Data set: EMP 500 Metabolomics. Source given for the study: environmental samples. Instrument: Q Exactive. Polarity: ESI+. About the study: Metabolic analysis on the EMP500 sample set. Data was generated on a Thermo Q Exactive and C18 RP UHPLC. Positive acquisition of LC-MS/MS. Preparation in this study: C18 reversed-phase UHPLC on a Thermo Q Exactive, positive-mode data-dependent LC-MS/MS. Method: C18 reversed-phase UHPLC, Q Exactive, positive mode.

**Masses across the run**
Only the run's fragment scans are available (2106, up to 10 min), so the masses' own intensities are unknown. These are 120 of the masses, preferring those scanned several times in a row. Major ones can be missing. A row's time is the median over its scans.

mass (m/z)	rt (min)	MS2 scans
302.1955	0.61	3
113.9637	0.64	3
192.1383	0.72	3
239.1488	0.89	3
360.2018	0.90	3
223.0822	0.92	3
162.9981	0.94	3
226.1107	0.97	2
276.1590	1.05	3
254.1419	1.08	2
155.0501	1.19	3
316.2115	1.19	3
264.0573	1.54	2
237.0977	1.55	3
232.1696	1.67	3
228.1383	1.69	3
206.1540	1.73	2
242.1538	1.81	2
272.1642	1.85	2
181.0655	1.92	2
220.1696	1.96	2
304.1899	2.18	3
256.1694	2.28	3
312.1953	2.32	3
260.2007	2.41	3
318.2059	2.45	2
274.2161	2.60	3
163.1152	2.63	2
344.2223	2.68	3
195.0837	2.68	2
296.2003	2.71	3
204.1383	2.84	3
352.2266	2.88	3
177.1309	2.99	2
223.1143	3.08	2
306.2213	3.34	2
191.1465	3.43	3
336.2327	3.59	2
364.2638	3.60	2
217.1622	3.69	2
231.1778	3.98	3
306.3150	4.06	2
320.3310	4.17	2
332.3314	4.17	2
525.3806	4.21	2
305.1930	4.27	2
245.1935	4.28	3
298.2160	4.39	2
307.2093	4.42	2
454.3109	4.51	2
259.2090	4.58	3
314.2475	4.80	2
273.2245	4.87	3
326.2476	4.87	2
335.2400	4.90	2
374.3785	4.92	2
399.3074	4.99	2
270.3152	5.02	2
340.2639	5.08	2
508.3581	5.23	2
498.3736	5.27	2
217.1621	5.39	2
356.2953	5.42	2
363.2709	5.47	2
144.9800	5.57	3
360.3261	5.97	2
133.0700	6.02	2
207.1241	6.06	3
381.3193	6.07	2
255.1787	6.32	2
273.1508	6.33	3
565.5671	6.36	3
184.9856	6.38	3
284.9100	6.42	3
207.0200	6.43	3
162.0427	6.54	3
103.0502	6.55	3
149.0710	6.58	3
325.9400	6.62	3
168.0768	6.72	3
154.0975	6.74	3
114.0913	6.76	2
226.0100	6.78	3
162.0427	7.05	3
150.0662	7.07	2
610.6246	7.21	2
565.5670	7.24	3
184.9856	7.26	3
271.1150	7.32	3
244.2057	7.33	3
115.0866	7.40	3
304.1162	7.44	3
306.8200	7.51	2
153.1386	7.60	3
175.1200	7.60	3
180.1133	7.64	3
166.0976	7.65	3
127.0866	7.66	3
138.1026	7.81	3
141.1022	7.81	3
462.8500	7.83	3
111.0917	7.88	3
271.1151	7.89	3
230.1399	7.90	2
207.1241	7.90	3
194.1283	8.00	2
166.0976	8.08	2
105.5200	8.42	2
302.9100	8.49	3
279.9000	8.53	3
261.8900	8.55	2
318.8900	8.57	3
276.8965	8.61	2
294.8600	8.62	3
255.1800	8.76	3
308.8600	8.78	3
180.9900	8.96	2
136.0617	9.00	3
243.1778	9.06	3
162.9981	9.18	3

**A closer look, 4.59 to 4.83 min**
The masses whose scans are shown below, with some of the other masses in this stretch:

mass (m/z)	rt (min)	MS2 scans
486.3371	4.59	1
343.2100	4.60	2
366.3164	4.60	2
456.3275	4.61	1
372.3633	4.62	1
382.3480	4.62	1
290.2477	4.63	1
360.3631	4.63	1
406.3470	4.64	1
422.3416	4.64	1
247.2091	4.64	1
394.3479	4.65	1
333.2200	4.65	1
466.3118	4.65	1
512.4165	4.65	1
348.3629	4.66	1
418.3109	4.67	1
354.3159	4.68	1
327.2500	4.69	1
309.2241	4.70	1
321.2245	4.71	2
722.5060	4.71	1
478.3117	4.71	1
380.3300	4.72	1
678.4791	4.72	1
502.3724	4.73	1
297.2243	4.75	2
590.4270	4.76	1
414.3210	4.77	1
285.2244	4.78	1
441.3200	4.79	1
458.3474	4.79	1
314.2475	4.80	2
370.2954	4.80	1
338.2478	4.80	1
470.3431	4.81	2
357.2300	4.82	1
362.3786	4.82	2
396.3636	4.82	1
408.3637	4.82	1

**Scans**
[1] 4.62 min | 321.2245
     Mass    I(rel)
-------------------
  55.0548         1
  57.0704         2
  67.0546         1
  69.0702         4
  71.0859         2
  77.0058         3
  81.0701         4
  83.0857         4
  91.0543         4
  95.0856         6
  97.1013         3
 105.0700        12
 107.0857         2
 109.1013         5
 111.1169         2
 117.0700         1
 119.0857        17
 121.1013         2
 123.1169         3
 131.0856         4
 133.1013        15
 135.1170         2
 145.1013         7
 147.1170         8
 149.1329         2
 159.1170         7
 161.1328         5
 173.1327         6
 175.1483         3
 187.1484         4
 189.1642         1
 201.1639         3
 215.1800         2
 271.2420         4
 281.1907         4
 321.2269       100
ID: Formula candidates: C20H33OS+ 0.76. Under C20H33OS+: fragment formulas: 271.2420 C20H31+, 215.1800 C16H23+, 201.1639 C15H21+, 189.1642 C14H21+, 187.1484 C14H19+, 175.1483 C13H19+, 173.1327 C13H17+, 161.1328 C12H17+, 159.1170 C12H15+, 149.1329 C11H17+, 147.1170 C11H15+, 145.1013 C11H13+, 135.1170 C10H15+, 133.1013 C10H13+, 131.0856 C10H11+, 123.1169 C9H15+, 121.1013 C9H13+, 119.0857 C9H11+, 117.0700 C9H9+, 111.1169 C8H15+, 109.1013 C8H13+, 107.0857 C8H11+, 105.0700 C8H9+, 97.1013 C7H13+, 95.0856 C7H11+, 91.0543 C7H7+, 83.0857 C6H11+, 81.0701 C6H9+, 77.0058 C2H5OS+, 71.0859 C5H11+, 69.0702 C5H9+, 67.0546 C5H7+, 57.0704 C4H9+, 55.0548 C4H7+.

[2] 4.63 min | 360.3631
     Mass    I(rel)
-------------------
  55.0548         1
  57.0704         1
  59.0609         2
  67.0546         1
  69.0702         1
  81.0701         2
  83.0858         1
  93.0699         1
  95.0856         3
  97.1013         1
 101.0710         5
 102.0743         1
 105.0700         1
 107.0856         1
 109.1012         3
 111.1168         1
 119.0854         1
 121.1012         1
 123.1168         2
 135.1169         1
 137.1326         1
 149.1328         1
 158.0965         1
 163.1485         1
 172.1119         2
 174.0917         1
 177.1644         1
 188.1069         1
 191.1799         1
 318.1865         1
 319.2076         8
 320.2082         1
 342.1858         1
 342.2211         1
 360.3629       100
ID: By mass alone: 163.1485 C12H19+, 158.0965 C11H12N+, 149.1328 C11H17+, 137.1326 C10H17+, 135.1169 C10H15+, 123.1168 C9H15+, 121.1012 C9H13+, 119.0854 C9H11+, 111.1168 C8H15+, 109.1012 C8H13+, 107.0856 C8H11+, 105.0700 C8H9+, 101.0710 C4H9N2O+, 97.1013 C7H13+, 95.0856 C7H11+, 93.0699 C7H9+, 83.0858 C6H11+, 81.0701 C6H9+, 69.0702 C5H9+, 67.0546 C5H7+, 59.0609 C2H7N2+, 57.0704 C4H9+, 55.0548 C4H7+.

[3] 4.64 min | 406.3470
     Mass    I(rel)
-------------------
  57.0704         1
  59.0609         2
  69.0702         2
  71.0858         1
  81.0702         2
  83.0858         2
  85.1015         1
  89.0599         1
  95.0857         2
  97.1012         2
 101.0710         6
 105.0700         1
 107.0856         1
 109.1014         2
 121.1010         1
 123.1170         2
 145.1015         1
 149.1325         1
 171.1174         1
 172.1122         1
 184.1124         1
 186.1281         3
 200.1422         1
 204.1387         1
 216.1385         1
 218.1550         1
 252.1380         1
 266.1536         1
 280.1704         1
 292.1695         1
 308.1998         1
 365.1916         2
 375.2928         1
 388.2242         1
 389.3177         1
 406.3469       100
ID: By mass alone: 172.1122 C12H14N+, 171.1174 C13H15+, 149.1325 C11H17+, 145.1015 C11H13+, 123.1170 C9H15+, 121.1010 C9H13+, 109.1014 C8H13+, 107.0856 C8H11+, 105.0700 C8H9+, 101.0710 C4H9N2O+, 97.1012 C7H13+, 95.0857 C7H11+, 89.0599 C4H9O2+, 85.1015 C6H13+, 83.0858 C6H11+, 81.0702 C6H9+, 71.0858 C5H11+, 69.0702 C5H9+, 59.0609 C2H7N2+, 57.0704 C4H9+.

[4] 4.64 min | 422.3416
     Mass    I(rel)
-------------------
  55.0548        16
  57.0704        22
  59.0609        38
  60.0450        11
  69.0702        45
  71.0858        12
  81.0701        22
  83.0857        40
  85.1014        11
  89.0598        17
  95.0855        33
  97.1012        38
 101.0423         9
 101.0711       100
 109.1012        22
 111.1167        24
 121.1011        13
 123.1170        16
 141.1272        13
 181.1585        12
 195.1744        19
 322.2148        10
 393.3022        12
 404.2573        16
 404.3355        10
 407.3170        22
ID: By mass alone: 123.1170 C9H15+, 121.1011 C9H13+, 111.1167 C8H15+, 109.1012 C8H13+, 101.0711 C4H9N2O+, 97.1012 C7H13+, 95.0855 C7H11+, 89.0598 C4H9O2+, 85.1014 C6H13+, 83.0857 C6H11+, 81.0701 C6H9+, 71.0858 C5H11+, 69.0702 C5H9+, 60.0450 C2H6NO+, 59.0609 C2H7N2+, 57.0704 C4H9+, 55.0548 C4H7+.

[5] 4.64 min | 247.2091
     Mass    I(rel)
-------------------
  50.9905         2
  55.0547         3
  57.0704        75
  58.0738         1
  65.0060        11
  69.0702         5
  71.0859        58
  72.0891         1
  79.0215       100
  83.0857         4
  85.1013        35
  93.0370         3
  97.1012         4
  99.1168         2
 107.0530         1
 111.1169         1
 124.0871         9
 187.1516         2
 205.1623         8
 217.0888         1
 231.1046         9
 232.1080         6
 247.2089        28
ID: C14H31OS+; most likely C14H30OS as [M+H]+. No structure assigned. Estimated probability 0.97.
Chance of each structure for C14H30OS [M+H]+:
- 1-ethylsulfinyldodecane, CCCCCCCCCCCCS(=O)CC (0.47)
- something else (0.53)
Annotated peaks:
- 57.0704 C4H9+
- 65.0060 CH5OS+
- 69.0702 C5H9+
- 71.0859 C5H11+
- 79.0215 C2H7OS+
- 83.0857 C6H11+
- 85.1013 C6H13+
- 205.1623 C11H25OS+ (C3H6 lost)
- 247.2089 C14H31OS+ precursor

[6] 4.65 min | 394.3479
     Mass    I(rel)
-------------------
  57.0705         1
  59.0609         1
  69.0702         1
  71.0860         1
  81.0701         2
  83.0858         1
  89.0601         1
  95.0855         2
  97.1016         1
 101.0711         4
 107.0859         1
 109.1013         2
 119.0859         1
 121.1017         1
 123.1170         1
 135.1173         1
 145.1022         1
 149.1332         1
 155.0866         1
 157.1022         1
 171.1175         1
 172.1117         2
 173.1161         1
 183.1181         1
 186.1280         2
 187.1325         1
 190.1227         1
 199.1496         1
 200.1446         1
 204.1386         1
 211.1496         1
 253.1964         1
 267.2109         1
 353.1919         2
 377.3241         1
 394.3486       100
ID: By mass alone: 172.1117 C12H14N+, 171.1175 C13H15+, 157.1022 C12H13+, 155.0866 C12H11+, 149.1332 C11H17+, 135.1173 C10H15+, 123.1170 C9H15+, 121.1017 C9H13+, 119.0859 C9H11+, 109.1013 C8H13+, 107.0859 C8H11+, 101.0711 C4H9N2O+, 97.1016 C7H13+, 95.0855 C7H11+, 89.0601 C4H9O2+, 83.0858 C6H11+, 81.0701 C6H9+, 71.0860 C5H11+, 69.0702 C5H9+, 59.0609 C2H7N2+, 57.0705 C4H9+.

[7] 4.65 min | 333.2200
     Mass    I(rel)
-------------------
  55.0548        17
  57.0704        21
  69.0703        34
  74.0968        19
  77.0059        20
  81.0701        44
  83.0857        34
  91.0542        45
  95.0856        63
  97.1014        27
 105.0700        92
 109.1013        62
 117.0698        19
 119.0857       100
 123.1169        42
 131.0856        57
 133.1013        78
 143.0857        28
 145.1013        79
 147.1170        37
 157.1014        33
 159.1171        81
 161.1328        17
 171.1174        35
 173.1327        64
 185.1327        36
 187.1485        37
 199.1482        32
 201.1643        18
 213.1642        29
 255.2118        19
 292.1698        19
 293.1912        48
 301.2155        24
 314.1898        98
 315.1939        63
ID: By mass alone: 173.1327 C13H17+, 171.1174 C13H15+, 161.1328 C12H17+, 159.1171 C12H15+, 157.1014 C12H13+, 147.1170 C11H15+, 145.1013 C11H13+, 143.0857 C11H11+, 133.1013 C10H13+, 131.0856 C10H11+, 123.1169 C9H15+, 119.0857 C9H11+, 117.0698 C9H9+, 109.1013 C8H13+, 105.0700 C8H9+, 97.1014 C7H13+, 95.0856 C7H11+, 91.0542 C7H7+, 83.0857 C6H11+, 81.0701 C6H9+, 74.0968 C4H12N+, 69.0703 C5H9+, 57.0704 C4H9+, 55.0548 C4H7+.

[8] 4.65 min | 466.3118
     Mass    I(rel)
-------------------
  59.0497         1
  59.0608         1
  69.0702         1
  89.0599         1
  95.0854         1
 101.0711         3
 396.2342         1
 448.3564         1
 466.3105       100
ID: Formula candidates: C21H44N3O8+ 0.23. By mass alone: 101.0711 C4H9N2O+, 95.0854 C7H11+, 89.0599 C4H9O2+, 69.0702 C5H9+, 59.0608 C2H7N2+, 59.0497 C3H7O+.

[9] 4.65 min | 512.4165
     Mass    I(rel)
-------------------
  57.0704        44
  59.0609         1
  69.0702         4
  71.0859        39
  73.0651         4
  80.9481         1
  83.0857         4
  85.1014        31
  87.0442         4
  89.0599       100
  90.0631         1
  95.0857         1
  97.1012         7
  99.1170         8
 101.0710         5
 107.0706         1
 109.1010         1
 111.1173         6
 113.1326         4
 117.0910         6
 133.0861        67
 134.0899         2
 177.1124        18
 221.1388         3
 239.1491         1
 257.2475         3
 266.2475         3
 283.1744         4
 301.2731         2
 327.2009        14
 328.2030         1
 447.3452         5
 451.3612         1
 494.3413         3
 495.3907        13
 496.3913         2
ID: [M+NH4]+ of C26H54O8; a weak lead is Dodecylheptaglycol, CCCCCCCCCCCCOCCOCCOCCOCCOCCOCCOCCO or something close to it. Estimated probability 0.54. Class: Organooxygen compounds.
Annotated peaks:
- 57.0704 C4H9+
- 69.0702 C5H9+
- 71.0859 C5H11+
- 73.0651 C4H9O+
- 83.0857 C6H11+
- 85.1014 C6H13+
- 89.0599 C4H9O2+
- 97.1012 C7H13+
- 99.1170 C7H15+
- 111.1173 C8H15+
- 117.0910 C6H13O2+
- 133.0861 C6H13O3+
- 177.1124 C8H17O4+
- 327.2009 C14H31O8+
- 495.3907 C26H55O8+ (NH3 lost)

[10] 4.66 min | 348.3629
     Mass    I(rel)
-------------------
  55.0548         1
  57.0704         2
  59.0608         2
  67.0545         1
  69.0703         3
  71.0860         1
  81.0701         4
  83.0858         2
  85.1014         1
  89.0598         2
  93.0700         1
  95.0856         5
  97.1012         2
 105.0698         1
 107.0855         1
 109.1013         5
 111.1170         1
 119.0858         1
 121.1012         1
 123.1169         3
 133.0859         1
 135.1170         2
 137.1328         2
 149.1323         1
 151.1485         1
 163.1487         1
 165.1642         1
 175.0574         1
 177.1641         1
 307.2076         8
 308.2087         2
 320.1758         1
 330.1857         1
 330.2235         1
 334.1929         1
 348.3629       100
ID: By mass alone: 165.1642 C12H21+, 163.1487 C12H19+, 151.1485 C11H19+, 149.1323 C11H17+, 137.1328 C10H17+, 135.1170 C10H15+, 123.1169 C9H15+, 121.1012 C9H13+, 119.0858 C9H11+, 111.1170 C8H15+, 109.1013 C8H13+, 107.0855 C8H11+, 105.0698 C8H9+, 97.1012 C7H13+, 95.0856 C7H11+, 93.0700 C7H9+, 89.0598 C4H9O2+, 85.1014 C6H13+, 83.0858 C6H11+, 81.0701 C6H9+, 71.0860 C5H11+, 69.0703 C5H9+, 67.0545 C5H7+, 59.0608 C2H7N2+, 57.0704 C4H9+, 55.0548 C4H7+.

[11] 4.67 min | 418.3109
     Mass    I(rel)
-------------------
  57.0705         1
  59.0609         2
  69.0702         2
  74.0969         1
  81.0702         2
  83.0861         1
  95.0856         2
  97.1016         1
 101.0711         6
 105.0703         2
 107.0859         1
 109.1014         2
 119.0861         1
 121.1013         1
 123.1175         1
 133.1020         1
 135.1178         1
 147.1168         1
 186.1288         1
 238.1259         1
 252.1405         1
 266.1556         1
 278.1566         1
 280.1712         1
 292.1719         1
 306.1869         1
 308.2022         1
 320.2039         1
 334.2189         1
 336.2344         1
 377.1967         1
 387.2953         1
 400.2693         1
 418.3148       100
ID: By mass alone: 147.1168 C11H15+, 135.1178 C10H15+, 133.1020 C10H13+, 123.1175 C9H15+, 121.1013 C9H13+, 119.0861 C9H11+, 109.1014 C8H13+, 107.0859 C8H11+, 105.0703 C8H9+, 101.0711 C4H9N2O+, 97.1016 C7H13+, 95.0856 C7H11+, 83.0861 C6H11+, 81.0702 C6H9+, 74.0969 C4H12N+, 69.0702 C5H9+, 59.0609 C2H7N2+, 57.0705 C4H9+.

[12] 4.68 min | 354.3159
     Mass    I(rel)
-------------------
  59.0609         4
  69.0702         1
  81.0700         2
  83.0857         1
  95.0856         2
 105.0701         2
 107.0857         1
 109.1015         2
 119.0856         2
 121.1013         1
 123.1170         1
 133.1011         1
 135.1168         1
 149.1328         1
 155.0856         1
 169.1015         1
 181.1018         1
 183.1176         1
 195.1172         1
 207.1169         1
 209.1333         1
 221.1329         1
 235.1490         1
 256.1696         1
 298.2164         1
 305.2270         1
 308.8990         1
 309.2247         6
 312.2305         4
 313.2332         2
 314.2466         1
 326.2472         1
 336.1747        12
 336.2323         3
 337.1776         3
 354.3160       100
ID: By mass alone: 169.1015 C13H13+, 155.0856 C12H11+, 149.1328 C11H17+, 135.1168 C10H15+, 133.1011 C10H13+, 123.1170 C9H15+, 121.1013 C9H13+, 119.0856 C9H11+, 109.1015 C8H13+, 107.0857 C8H11+, 105.0701 C8H9+, 95.0856 C7H11+, 83.0857 C6H11+, 81.0700 C6H9+, 69.0702 C5H9+, 59.0609 C2H7N2+.

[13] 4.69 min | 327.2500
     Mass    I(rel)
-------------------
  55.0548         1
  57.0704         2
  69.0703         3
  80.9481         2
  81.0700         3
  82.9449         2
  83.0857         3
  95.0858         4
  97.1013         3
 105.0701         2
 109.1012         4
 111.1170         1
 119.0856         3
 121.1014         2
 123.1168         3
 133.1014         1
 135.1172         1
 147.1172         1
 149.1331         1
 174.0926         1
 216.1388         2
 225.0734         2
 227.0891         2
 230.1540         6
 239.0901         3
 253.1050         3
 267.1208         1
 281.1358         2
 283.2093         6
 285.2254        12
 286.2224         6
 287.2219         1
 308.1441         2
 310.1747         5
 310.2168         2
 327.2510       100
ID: Tentative composition C17H36NaO4+. This ion alone may not settle the call.

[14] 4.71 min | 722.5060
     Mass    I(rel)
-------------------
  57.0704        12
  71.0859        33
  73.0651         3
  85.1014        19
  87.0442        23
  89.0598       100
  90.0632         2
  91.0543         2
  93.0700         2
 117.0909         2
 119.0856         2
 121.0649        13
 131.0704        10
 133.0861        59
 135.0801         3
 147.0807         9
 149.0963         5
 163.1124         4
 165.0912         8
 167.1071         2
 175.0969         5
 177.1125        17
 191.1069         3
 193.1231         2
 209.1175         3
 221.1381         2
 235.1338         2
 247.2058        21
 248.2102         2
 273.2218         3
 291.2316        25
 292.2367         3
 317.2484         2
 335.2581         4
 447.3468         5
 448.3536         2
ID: [M+NH4]+ of C37H68O12; a weak lead is CCCCCCCCCc1ccc(OCCOCCOCCOCCOCCOCCOCCOCCOCCOCCOCCO)cc1 or something close to it. Estimated probability 0.53. Class: Phenol ethers.
Chance of each structure for C37H68O12 [M+NH4]+:
- CCCCCCCCCc1ccc(OCCOCCOCCOCCOCCOCCOCCOCCOCCOCCOCCO)cc1 (0.37)
- CCCCCCC(C)(C)c1ccc(OCCOCCOCCOCCOCCOCCOCCOCCOCCOCCOCCO)cc1 (0.11)
- CCC(C)CCC(CC)c1ccc(OCCOCCOCCOCCOCCOCCOCCOCCOCCOCCOCCO)cc1 (0.06)
- something else (0.46)
Annotated peaks:
- 57.0704 C4H9+
- 71.0859 C5H11+
- 85.1014 C6H13+
- 87.0442 C4H7O2+
- 89.0598 C4H9O2+
- 121.0649 C8H9O+
- 131.0704 C6H11O3+
- 133.0861 C6H13O3+
- 147.0807 C10H11O+
- 149.0963 C10H13O+
- 165.0912 C10H13O2+
- 175.0969 C8H15O4+
- 177.1125 C8H17O4+
- 247.2058 C17H27O+
- 291.2316 C19H31O2+

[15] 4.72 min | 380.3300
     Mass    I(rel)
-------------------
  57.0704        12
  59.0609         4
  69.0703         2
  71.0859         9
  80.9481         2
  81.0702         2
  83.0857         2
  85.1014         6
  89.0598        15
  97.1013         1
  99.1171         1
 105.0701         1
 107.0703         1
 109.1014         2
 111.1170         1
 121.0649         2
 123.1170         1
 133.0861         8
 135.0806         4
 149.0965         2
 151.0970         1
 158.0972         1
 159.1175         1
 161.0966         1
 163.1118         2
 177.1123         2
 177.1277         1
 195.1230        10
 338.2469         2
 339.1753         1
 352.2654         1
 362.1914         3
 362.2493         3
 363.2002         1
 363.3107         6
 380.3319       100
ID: By mass alone: 159.1175 C12H15+, 158.0972 C11H12N+, 149.0965 C10H13O+, 123.1170 C9H15+, 111.1170 C8H15+, 109.1014 C8H13+, 107.0703 C4H11O3+, 105.0701 C8H9+, 99.1171 C7H15+, 97.1013 C7H13+, 89.0598 C4H9O2+, 85.1014 C6H13+, 83.0857 C6H11+, 81.0702 C6H9+, 71.0859 C5H11+, 69.0703 C5H9+, 59.0609 C2H7N2+, 57.0704 C4H9+.

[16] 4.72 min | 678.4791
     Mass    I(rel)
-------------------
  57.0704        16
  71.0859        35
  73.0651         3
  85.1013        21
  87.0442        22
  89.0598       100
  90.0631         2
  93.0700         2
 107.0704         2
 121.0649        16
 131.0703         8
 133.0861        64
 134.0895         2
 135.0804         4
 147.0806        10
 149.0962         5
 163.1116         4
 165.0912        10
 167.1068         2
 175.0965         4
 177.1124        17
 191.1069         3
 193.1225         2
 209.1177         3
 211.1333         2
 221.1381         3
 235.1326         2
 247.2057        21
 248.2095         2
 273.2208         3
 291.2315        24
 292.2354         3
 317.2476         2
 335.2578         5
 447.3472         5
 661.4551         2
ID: [M+NH4]+ of C35H64O11; a weak lead is CCCCCCCCCc1ccc(OCCOCCOCCOCCOCCOCCOCCOCCOCCOCCO)cc1 or something close to it. Estimated probability 0.52. Class: Phenol ethers.
Chance of each structure for C35H64O11 [M+NH4]+:
- CCCCCCCCCc1ccc(OCCOCCOCCOCCOCCOCCOCCOCCOCCOCCO)cc1 (0.18)
- CCCCCCC(C)(C)c1ccc(OCCOCCOCCOCCOCCOCCOCCOCCOCCOCCO)cc1 (0.14)
- CC(C)CC(C)CC(C)c1ccc(OCCOCCOCCOCCOCCOCCOCCOCCOCCOCCO)cc1 (0.06)
- something else (0.62)
Annotated peaks:
- 57.0704 C4H9+
- 71.0859 C5H11+
- 85.1013 C6H13+
- 87.0442 C4H7O2+
- 89.0598 C4H9O2+
- 121.0649 C8H9O+
- 131.0703 C6H11O3+
- 133.0861 C6H13O3+
- 147.0806 C10H11O+
- 149.0962 C10H13O+
- 165.0912 C10H13O2+
- 177.1124 C8H17O4+
- 247.2057 C17H27O+
- 291.2315 C19H31O2+
- 335.2578 C21H35O3+

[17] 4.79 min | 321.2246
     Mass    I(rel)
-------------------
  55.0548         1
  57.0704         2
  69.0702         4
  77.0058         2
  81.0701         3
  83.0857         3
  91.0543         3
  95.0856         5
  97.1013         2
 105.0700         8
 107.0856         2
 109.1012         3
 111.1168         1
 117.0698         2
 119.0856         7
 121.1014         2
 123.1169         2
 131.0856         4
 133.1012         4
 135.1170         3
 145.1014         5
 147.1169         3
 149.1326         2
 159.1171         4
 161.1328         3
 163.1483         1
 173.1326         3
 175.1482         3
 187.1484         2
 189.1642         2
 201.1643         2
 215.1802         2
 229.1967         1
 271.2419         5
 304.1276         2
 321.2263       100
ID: Formula candidates: C20H33OS+ 0.83. Under C20H33OS+: assigned ions: 271.2419 C20H31+, 215.1802 C16H23+, 201.1643 C15H21+, 189.1642 C14H21+, 187.1484 C14H19+, 175.1482 C13H19+, 173.1326 C13H17+, 163.1483 C12H19+, 161.1328 C12H17+, 159.1171 C12H15+, 149.1326 C11H17+, 147.1169 C11H15+, 145.1014 C11H13+, 135.1170 C10H15+, 133.1012 C10H13+, 131.0856 C10H11+, 123.1169 C9H15+, 121.1014 C9H13+, 119.0856 C9H11+, 117.0698 C9H9+, 111.1168 C8H15+, 109.1012 C8H13+, 107.0856 C8H11+, 105.0700 C8H9+, 97.1013 C7H13+, 95.0856 C7H11+, 91.0543 C7H7+, 83.0857 C6H11+, 81.0701 C6H9+, 77.0058 C2H5OS+, 69.0702 C5H9+, 57.0704 C4H9+, 55.0548 C4H7+.

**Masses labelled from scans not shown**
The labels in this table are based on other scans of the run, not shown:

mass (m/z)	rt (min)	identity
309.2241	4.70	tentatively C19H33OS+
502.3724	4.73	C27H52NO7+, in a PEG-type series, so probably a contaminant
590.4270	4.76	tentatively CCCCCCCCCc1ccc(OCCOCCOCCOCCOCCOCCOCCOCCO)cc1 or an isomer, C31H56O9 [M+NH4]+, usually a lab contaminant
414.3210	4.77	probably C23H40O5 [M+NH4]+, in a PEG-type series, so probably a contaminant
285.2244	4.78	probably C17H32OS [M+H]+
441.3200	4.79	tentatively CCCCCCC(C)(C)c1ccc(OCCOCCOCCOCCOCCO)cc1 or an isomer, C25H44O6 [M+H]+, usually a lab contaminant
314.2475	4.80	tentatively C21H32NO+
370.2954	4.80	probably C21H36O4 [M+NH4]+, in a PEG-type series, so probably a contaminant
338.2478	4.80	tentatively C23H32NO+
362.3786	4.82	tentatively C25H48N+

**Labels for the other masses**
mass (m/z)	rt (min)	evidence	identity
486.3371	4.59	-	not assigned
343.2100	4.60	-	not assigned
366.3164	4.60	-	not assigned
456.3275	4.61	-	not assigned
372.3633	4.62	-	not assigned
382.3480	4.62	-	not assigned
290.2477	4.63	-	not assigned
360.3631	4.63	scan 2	not assigned
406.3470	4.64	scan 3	not assigned
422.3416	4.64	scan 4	not assigned
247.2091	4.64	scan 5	probably C14H30OS [M+H]+
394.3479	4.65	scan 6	not assigned
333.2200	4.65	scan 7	not assigned
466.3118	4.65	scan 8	not assigned
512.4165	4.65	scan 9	tentatively Dodecylheptaglycol or an isomer, C26H54O8 [M+NH4]+, usually a lab contaminant
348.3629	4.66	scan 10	not assigned
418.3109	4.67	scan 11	not assigned
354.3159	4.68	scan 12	not assigned
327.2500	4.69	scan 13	tentatively C17H36NaO4+
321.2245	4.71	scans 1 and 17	not assigned
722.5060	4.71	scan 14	tentatively CCCCCCCCCc1ccc(OCCOCCOCCOCCOCCOCCOCCOCCOCCOCCOCCO)cc1 or an isomer, C37H68O12 [M+NH4]+, usually a lab contaminant
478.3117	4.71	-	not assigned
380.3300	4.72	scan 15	not assigned
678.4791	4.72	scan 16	tentatively CCCCCCCCCc1ccc(OCCOCCOCCOCCOCCOCCOCCOCCOCCOCCO)cc1 or an isomer, C35H64O11 [M+NH4]+, usually a lab contaminant
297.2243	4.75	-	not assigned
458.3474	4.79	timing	probably [M+NH4]+ of the molecule that gives 441.3200 (tentatively CCCCCCC(C)(C)c1ccc(OCCOCCOCCOCCOCCO)cc1 or an isomer), usually a lab contaminant
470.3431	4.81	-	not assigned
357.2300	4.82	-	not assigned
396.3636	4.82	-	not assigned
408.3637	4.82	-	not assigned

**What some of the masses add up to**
- At 4.79 min, 2 masses probably come from one molecule, tentatively CCCCCCC(C)(C)c1ccc(OCCOCCOCCOCCOCCO)cc1 or an isomer (C25H44O6), usually a lab contaminant: 441.3200 [M+H]+ and 458.3474 [M+NH4]+.